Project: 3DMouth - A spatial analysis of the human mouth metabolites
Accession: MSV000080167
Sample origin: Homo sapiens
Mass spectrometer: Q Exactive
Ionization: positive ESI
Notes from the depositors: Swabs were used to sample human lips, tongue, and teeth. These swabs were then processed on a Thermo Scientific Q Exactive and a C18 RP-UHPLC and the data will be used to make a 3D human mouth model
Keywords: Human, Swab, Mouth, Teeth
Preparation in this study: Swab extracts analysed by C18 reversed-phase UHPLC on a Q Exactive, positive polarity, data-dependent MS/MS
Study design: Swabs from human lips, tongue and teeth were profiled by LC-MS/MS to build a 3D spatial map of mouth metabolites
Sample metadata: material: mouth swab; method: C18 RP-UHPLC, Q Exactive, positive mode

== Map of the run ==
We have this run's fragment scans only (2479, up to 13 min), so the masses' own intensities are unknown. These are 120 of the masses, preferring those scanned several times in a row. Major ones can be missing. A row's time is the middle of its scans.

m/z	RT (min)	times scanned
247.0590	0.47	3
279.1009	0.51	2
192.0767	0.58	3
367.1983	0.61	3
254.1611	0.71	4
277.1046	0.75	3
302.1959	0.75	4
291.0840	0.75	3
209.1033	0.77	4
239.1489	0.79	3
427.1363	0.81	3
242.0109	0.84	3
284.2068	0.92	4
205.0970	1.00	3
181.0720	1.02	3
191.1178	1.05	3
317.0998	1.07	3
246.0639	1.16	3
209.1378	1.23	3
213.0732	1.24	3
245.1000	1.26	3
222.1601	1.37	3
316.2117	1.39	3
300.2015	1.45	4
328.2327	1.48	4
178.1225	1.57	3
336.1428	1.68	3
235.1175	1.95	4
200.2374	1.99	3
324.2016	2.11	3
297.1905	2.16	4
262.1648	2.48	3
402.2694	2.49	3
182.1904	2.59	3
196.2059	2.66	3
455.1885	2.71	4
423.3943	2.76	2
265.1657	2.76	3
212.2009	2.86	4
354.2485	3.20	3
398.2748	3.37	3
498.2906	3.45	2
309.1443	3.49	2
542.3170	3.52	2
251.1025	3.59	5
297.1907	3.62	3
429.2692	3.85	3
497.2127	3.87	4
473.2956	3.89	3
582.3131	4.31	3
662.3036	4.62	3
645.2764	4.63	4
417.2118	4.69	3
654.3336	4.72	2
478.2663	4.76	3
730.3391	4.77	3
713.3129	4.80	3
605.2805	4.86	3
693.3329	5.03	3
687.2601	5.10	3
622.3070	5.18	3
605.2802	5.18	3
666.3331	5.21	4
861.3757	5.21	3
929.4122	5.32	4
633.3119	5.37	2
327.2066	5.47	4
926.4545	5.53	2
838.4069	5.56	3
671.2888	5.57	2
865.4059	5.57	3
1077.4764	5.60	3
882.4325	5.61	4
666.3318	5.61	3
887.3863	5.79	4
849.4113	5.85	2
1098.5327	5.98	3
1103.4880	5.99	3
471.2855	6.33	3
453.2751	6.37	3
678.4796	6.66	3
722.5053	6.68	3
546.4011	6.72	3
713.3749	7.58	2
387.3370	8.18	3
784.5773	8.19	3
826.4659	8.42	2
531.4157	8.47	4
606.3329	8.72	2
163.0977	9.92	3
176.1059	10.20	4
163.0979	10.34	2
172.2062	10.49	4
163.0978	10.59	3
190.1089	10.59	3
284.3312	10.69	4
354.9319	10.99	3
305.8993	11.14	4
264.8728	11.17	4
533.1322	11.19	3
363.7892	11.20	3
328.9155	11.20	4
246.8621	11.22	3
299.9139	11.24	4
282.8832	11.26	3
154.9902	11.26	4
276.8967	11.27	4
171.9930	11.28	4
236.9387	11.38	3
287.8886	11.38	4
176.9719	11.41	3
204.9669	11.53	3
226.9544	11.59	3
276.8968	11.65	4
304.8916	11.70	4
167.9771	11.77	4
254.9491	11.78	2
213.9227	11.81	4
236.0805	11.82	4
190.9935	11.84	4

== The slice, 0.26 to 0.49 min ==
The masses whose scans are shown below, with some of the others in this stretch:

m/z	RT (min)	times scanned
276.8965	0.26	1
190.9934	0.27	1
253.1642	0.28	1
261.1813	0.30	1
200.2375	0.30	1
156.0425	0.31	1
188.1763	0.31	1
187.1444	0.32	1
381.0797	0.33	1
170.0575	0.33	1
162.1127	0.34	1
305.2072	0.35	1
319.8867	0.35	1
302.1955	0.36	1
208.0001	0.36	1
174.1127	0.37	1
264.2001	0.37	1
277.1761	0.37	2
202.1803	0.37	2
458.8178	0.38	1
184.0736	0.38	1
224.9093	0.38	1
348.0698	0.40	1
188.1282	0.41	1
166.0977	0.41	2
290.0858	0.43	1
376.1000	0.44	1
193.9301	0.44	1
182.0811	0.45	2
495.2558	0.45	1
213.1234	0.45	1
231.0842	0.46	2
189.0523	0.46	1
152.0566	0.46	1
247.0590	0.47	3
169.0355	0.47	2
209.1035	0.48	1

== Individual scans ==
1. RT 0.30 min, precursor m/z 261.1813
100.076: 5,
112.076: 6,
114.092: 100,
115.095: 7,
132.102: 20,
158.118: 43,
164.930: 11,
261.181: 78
Tentative composition C12H25N2O4+.
Fragment ions: 261.181 C12H25N2O4+ precursor; 158.118 C8H16NO2+; 132.102 C6H14NO2+; 114.092 C6H12NO+; 112.076 C6H10NO+; 100.076 C5H10NO+

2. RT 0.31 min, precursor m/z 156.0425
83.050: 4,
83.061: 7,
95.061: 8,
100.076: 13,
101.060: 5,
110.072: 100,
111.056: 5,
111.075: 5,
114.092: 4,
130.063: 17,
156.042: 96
No annotation.

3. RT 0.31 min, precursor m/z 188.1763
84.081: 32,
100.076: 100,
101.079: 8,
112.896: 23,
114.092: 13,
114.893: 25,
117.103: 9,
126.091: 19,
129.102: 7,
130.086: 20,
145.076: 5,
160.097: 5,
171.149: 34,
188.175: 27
[M+H]+ of C9H21N3O; a weak lead is N1-Acetylspermidine, CC(=O)NCCCNCCCCN or something close to it. Likely class: Carboximidic acids and derivatives.
Ranked candidates for C9H21N3O [M+H]+: N1-Acetylspermidine, CC(=O)NCCCNCCCCN (18%); none of these (82%)
Fragment ions: 188.175 C9H22N3O+ precursor; 171.149 C9H19N2O+ (NH3 lost); 129.102 C6H13N2O+ (C3H9N lost); 117.103 C5H13N2O+ (C4H9N lost); 114.092 C6H12NO+ (C3H10N2 lost); 100.076 C5H10NO+ (C4H12N2 lost); 84.081 C5H10N+

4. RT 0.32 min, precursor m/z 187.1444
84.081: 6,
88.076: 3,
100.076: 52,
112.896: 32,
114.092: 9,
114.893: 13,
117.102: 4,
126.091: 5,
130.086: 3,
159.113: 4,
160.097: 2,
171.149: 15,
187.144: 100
Tentative composition C9H19N2O2+.
Fragment ions: 187.144 C9H19N2O2+ precursor; 159.113 C7H15N2O2+ (C2H4 lost); 130.086 C6H12NO2+ (C3H7N lost); 126.091 C7H12NO+ (C2H7NO lost); 117.102 C5H13N2O+ (C4H6O lost); 114.092 C6H12NO+ (C3H7NO lost); 100.076 C5H10NO+ (C4H9NO lost); 88.076 C4H10NO+ (C5H9NO lost); 84.081 C5H10N+

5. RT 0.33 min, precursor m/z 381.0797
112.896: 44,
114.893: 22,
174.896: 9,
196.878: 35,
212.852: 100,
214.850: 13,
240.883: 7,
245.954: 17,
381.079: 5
Likely inorganic or metal-containing ion.

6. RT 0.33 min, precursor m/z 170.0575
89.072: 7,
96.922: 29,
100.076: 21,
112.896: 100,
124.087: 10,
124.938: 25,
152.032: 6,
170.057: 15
Tentative composition C9H9NNaO+. Another ion of the same compound would help confirm this. Much of the strong signal is not assigned to this ion.

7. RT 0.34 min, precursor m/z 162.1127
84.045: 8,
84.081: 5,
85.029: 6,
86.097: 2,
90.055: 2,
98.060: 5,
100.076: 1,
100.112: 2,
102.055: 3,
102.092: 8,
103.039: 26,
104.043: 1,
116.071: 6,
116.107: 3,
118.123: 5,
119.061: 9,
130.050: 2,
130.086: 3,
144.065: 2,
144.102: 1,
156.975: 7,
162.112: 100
The ion is C7H16NO3+.
Fragment ions: 162.112 C7H16NO3+ precursor; 144.102 C7H14NO2+ (H2O lost); 130.086 C6H12NO2+ (CH4O lost); 118.123 C6H16NO+ (CO2 lost); 116.107 C6H14NO+ (CH2O2 lost); 116.071 C5H10NO2+ (C2H6O lost); 103.039 C4H7O3+ (C3H9N lost); 102.092 C5H12NO+ (C2H4O2 lost); 102.055 C4H8NO2+ (C3H8O lost); 100.112 C6H14N+ (CH2O3 lost); 100.076 C5H10NO+ (C2H6O2 lost); 98.060 C5H8NO+; 90.055 C3H8NO2+ (C4H8O lost); 86.097 C5H12N+ (C2H4O3 lost); 85.029 C4H5O2+; 84.081 C5H10N+ (C2H6O3 lost); 84.045 C4H6NO+

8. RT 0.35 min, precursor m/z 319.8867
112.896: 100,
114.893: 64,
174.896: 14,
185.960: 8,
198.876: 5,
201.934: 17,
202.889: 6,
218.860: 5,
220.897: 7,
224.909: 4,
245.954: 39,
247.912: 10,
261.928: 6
Likely inorganic or metal-containing ion.

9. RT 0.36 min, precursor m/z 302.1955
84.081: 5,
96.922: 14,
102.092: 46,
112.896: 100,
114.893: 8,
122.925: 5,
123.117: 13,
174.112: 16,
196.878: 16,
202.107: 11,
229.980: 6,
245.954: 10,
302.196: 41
Likely formula C15H27NO5 ([M+H]+, ion C15H28NO5+). Much of the strong signal is not assigned to this ion.

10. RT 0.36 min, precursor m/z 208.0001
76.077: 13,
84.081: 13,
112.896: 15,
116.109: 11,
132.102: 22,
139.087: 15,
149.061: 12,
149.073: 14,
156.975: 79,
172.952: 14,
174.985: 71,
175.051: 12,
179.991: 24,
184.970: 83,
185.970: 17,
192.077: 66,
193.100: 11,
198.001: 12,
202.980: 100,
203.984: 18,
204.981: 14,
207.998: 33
Likely inorganic or metal-containing ion.

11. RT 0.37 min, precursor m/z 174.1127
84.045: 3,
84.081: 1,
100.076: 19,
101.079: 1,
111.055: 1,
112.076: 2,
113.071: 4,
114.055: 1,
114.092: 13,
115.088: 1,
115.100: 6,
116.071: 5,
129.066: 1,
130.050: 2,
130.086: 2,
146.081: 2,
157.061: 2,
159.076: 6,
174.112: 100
The ion is C8H16NO3+.
Ranked candidates for C8H15NO3 [M+H]+: CC(=O)CC(C)NC(C)C(=O)O (12%); none of these (88%)
Fragment ions: 174.112 C8H16NO3+ precursor; 146.081 C6H12NO3+ (C2H4 lost); 130.086 C6H12NO2+ (C2H4O lost); 130.050 C5H8NO3+ (C3H8 lost); 116.071 C5H10NO2+ (C3H6O lost); 114.092 C6H12NO+ (C2H4O2 lost); 114.055 C5H8NO2+ (C3H8O lost); 112.076 C6H10NO+ (C2H6O2 lost); 100.076 C5H10NO+ (C3H6O2 lost); 84.081 C5H10N+ (C3H6O3 lost); 84.045 C4H6NO+ (C4H10O2 lost)

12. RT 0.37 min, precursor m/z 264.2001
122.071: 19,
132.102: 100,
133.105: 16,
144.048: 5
Tentative formulas, best first: C13H30NO2S+ 0.31.

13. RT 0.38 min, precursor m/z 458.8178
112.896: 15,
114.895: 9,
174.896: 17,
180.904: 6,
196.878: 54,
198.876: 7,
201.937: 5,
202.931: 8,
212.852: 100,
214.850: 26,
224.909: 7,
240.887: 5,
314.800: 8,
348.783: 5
Likely inorganic or metal-containing ion.

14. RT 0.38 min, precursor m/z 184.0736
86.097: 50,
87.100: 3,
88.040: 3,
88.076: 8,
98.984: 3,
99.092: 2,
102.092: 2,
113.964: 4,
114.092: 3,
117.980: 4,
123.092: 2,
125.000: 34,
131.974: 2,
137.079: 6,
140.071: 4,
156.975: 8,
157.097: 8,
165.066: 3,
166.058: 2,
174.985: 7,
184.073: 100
The ion is C5H15NO4P+. Likely class: Organic phosphoric acids and derivatives.
Fragment ions: 184.073 C5H15NO4P+ precursor; 125.000 C2H6O4P+ (C3H9N lost); 102.092 C5H12NO+ (H3O3P lost); 98.984 H4O4P+ (C5H11N lost); 88.076 C4H10NO+ (CH5O3P lost); 86.097 C5H12N+ (H3PO4 lost)

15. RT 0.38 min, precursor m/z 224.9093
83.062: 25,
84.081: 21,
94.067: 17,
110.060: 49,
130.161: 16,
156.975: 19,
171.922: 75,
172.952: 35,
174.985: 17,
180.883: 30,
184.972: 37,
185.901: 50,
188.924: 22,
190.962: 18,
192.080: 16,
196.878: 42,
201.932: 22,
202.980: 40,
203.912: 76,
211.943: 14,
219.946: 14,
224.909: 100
Likely inorganic or metal-containing ion.

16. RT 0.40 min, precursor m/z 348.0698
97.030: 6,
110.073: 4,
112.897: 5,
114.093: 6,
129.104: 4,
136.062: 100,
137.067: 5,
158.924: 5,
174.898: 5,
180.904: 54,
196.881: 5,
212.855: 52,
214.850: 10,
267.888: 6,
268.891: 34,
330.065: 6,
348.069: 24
Likely inorganic or metal-containing ion.

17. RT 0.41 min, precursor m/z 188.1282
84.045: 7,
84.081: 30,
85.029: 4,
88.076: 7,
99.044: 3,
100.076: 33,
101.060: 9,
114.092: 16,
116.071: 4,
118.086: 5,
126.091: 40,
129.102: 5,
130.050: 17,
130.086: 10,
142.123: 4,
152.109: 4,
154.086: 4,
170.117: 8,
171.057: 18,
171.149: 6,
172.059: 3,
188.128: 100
Likely formula C9H17NO3 ([M+H]+, ion C9H18NO3+).
Fragment ions: 188.128 C9H18NO3+ precursor; 170.117 C9H16NO2+ (H2O lost); 154.086 C8H12NO2+; 142.123 C8H16NO+ (CH2O2 lost); 130.086 C6H12NO2+ (C3H6O lost); 130.050 C5H8NO3+ (C4H10 lost); 126.091 C7H12NO+ (C2H6O2 lost); 118.086 C5H12NO2+ (C4H6O lost); 116.071 C5H10NO2+ (C4H8O lost); 114.092 C6H12NO+ (C3H6O2 lost); 101.060 C5H9O2+ (C4H9NO lost); 100.076 C5H10NO+ (C4H8O2 lost); 99.044 C5H7O2+ (C4H11NO lost); 88.076 C4H10NO+; 85.029 C4H5O2+; 84.081 C5H10N+; 84.045 C4H6NO+

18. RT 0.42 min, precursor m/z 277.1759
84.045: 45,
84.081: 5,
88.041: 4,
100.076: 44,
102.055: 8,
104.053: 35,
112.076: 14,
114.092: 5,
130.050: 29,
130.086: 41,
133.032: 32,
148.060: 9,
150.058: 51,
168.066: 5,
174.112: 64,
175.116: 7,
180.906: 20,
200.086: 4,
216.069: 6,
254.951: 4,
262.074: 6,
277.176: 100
Likely formula C12H24N2O5 ([M+H]+, ion C12H25N2O5+). Likely class: Oxazinanes. This scan alone may not settle the call.
Ranked candidates for C12H24N2O5 [M+H]+: [O-][N+]1(CCOCC[N+]2([O-])CCOCC2)CCOCC1 (in silico) (13%); 4-[2-(2-morpholin-4-yloxyethoxy)ethoxy]morpholine, C(CON1CCOCC1)OCCON1CCOCC1 (3%); none of these (84%)
Fragment ions: 277.176 C12H25N2O5+ precursor; 174.112 C8H16NO3+; 148.060 C5H10NO4+; 130.086 C6H12NO2+; 130.050 C5H8NO3+; 114.092 C6H12NO+; 112.076 C6H10NO+; 102.055 C4H8NO2+; 100.076 C5H10NO+; 84.081 C5H10N+; 84.045 C4H6NO+

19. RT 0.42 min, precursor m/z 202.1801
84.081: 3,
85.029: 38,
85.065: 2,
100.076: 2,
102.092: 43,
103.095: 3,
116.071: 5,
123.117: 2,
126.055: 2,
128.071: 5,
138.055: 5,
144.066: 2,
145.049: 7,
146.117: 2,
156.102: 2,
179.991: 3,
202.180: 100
Tentatively 4-Hydroxy-1-(2-hydroxyethyl)-2,2,6,6-tetramethylpiperidine, CC1(C)CC(O)CC(C)(C)N1CCO (C11H23NO2, [M+H]+).
Ranked candidates for C11H23NO2 [M+H]+: 4-Hydroxy-1-(2-hydroxyethyl)-2,2,6,6-tetramethylpiperidine, CC1(C)CC(O)CC(C)(C)N1CCO (67%); none of these (33%)
Fragment ions: 202.180 C11H24NO2+ precursor; 146.117 C7H16NO2+ (C4H8 lost); 123.117 C9H15+; 116.071 C5H10NO2+ (C6H14 lost); 102.092 C5H12NO+; 100.076 C5H10NO+; 85.065 C5H9O+; 85.029 C4H5O2+; 84.081 C5H10N+

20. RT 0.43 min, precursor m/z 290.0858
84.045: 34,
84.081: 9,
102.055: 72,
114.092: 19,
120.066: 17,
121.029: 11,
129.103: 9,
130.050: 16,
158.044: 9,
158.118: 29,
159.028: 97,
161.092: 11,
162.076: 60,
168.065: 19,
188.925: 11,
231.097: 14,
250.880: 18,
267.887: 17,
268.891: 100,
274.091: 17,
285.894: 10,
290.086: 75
The ion is C10H13N5NaO4+. Another ion of the same compound would help confirm this.
Fragment ions: 290.086 C10H13N5NaO4+ precursor; 168.065 C8H10NO3+; 159.028 C5H4N4NaO+; 158.044 C5H5N5Na+; 130.050 C5H8NO3+; 121.029 C7H5O2+; 120.066 C4H10NO3+; 114.092 C6H12NO+; 102.055 C4H8NO2+; 84.081 C5H10N+; 84.045 C4H6NO+

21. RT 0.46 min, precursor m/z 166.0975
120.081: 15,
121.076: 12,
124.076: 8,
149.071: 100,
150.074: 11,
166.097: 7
Likely formula C8H11N3O ([M+H]+, ion C8H12N3O+).
Ranked candidates for C8H11N3O [M+H]+: (3-amino-4-methylphenyl)urea, Cc1ccc(NC(N)=O)cc1N (25%); (5-amino-2-methylphenyl)urea, Cc1ccc(N)cc1NC(N)=O (11%); (3-amino-2-methylphenyl)urea, Cc1c(N)cccc1NC(N)=O (3%); none of these (61%)
Fragment ions: 166.097 C8H12N3O+ precursor; 149.071 C8H9N2O+ (NH3 lost); 124.076 C7H10NO+ (CH2N2 lost); 121.076 C7H9N2+ (CH3NO lost)

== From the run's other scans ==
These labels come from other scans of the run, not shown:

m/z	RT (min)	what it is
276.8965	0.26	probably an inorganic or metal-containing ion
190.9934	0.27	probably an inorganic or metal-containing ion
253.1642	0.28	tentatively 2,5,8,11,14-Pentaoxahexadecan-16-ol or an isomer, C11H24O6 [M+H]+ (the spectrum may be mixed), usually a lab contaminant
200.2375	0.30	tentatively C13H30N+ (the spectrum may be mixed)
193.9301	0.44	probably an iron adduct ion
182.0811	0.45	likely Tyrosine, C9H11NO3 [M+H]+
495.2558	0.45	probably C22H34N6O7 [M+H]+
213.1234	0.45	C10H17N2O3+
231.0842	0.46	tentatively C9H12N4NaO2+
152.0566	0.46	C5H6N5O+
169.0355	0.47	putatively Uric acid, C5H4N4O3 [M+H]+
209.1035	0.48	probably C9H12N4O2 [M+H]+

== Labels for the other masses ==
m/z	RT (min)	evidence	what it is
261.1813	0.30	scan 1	tentatively C12H25N2O4+
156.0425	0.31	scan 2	no label
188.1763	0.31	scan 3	tentatively N1-Acetylspermidine or an isomer, C9H21N3O [M+H]+
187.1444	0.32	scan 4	tentatively C9H19N2O2+
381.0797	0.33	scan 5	probably an inorganic or metal-containing ion
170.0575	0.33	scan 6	tentatively C9H9NNaO+ (the spectrum may be mixed)
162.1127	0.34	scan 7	C7H16NO3+
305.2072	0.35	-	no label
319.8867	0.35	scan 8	probably an inorganic or metal-containing ion
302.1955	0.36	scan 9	probably C15H27NO5 [M+H]+ (the spectrum may be mixed)
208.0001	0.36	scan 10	probably an inorganic or metal-containing ion
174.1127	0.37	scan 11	C8H16NO3+
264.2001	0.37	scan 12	no label
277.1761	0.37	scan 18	probably C12H24N2O5 [M+H]+
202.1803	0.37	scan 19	tentatively 4-Hydroxy-1-(2-hydroxyethyl)-2,2,6,6-tetramethylpiperidine, C11H23NO2 [M+H]+, usually a lab contaminant
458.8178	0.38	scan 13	probably an inorganic or metal-containing ion
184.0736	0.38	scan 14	C5H15NO4P+
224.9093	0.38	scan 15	probably an inorganic or metal-containing ion
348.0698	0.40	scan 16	probably an inorganic or metal-containing ion
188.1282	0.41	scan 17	probably C9H17NO3 [M+H]+
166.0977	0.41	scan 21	probably C8H11N3O [M+H]+
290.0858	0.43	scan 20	probably C10H13N5NaO4+
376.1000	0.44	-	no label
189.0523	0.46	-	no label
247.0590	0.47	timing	probably [M+K]+ of the molecule that gives 209.1035 (C9H12N4O2)

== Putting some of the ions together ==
- At 0.48 min, 2 masses probably come from one molecule, C9H12N4O2: 209.1035 [M+H]+ and 247.0590 [M+K]+.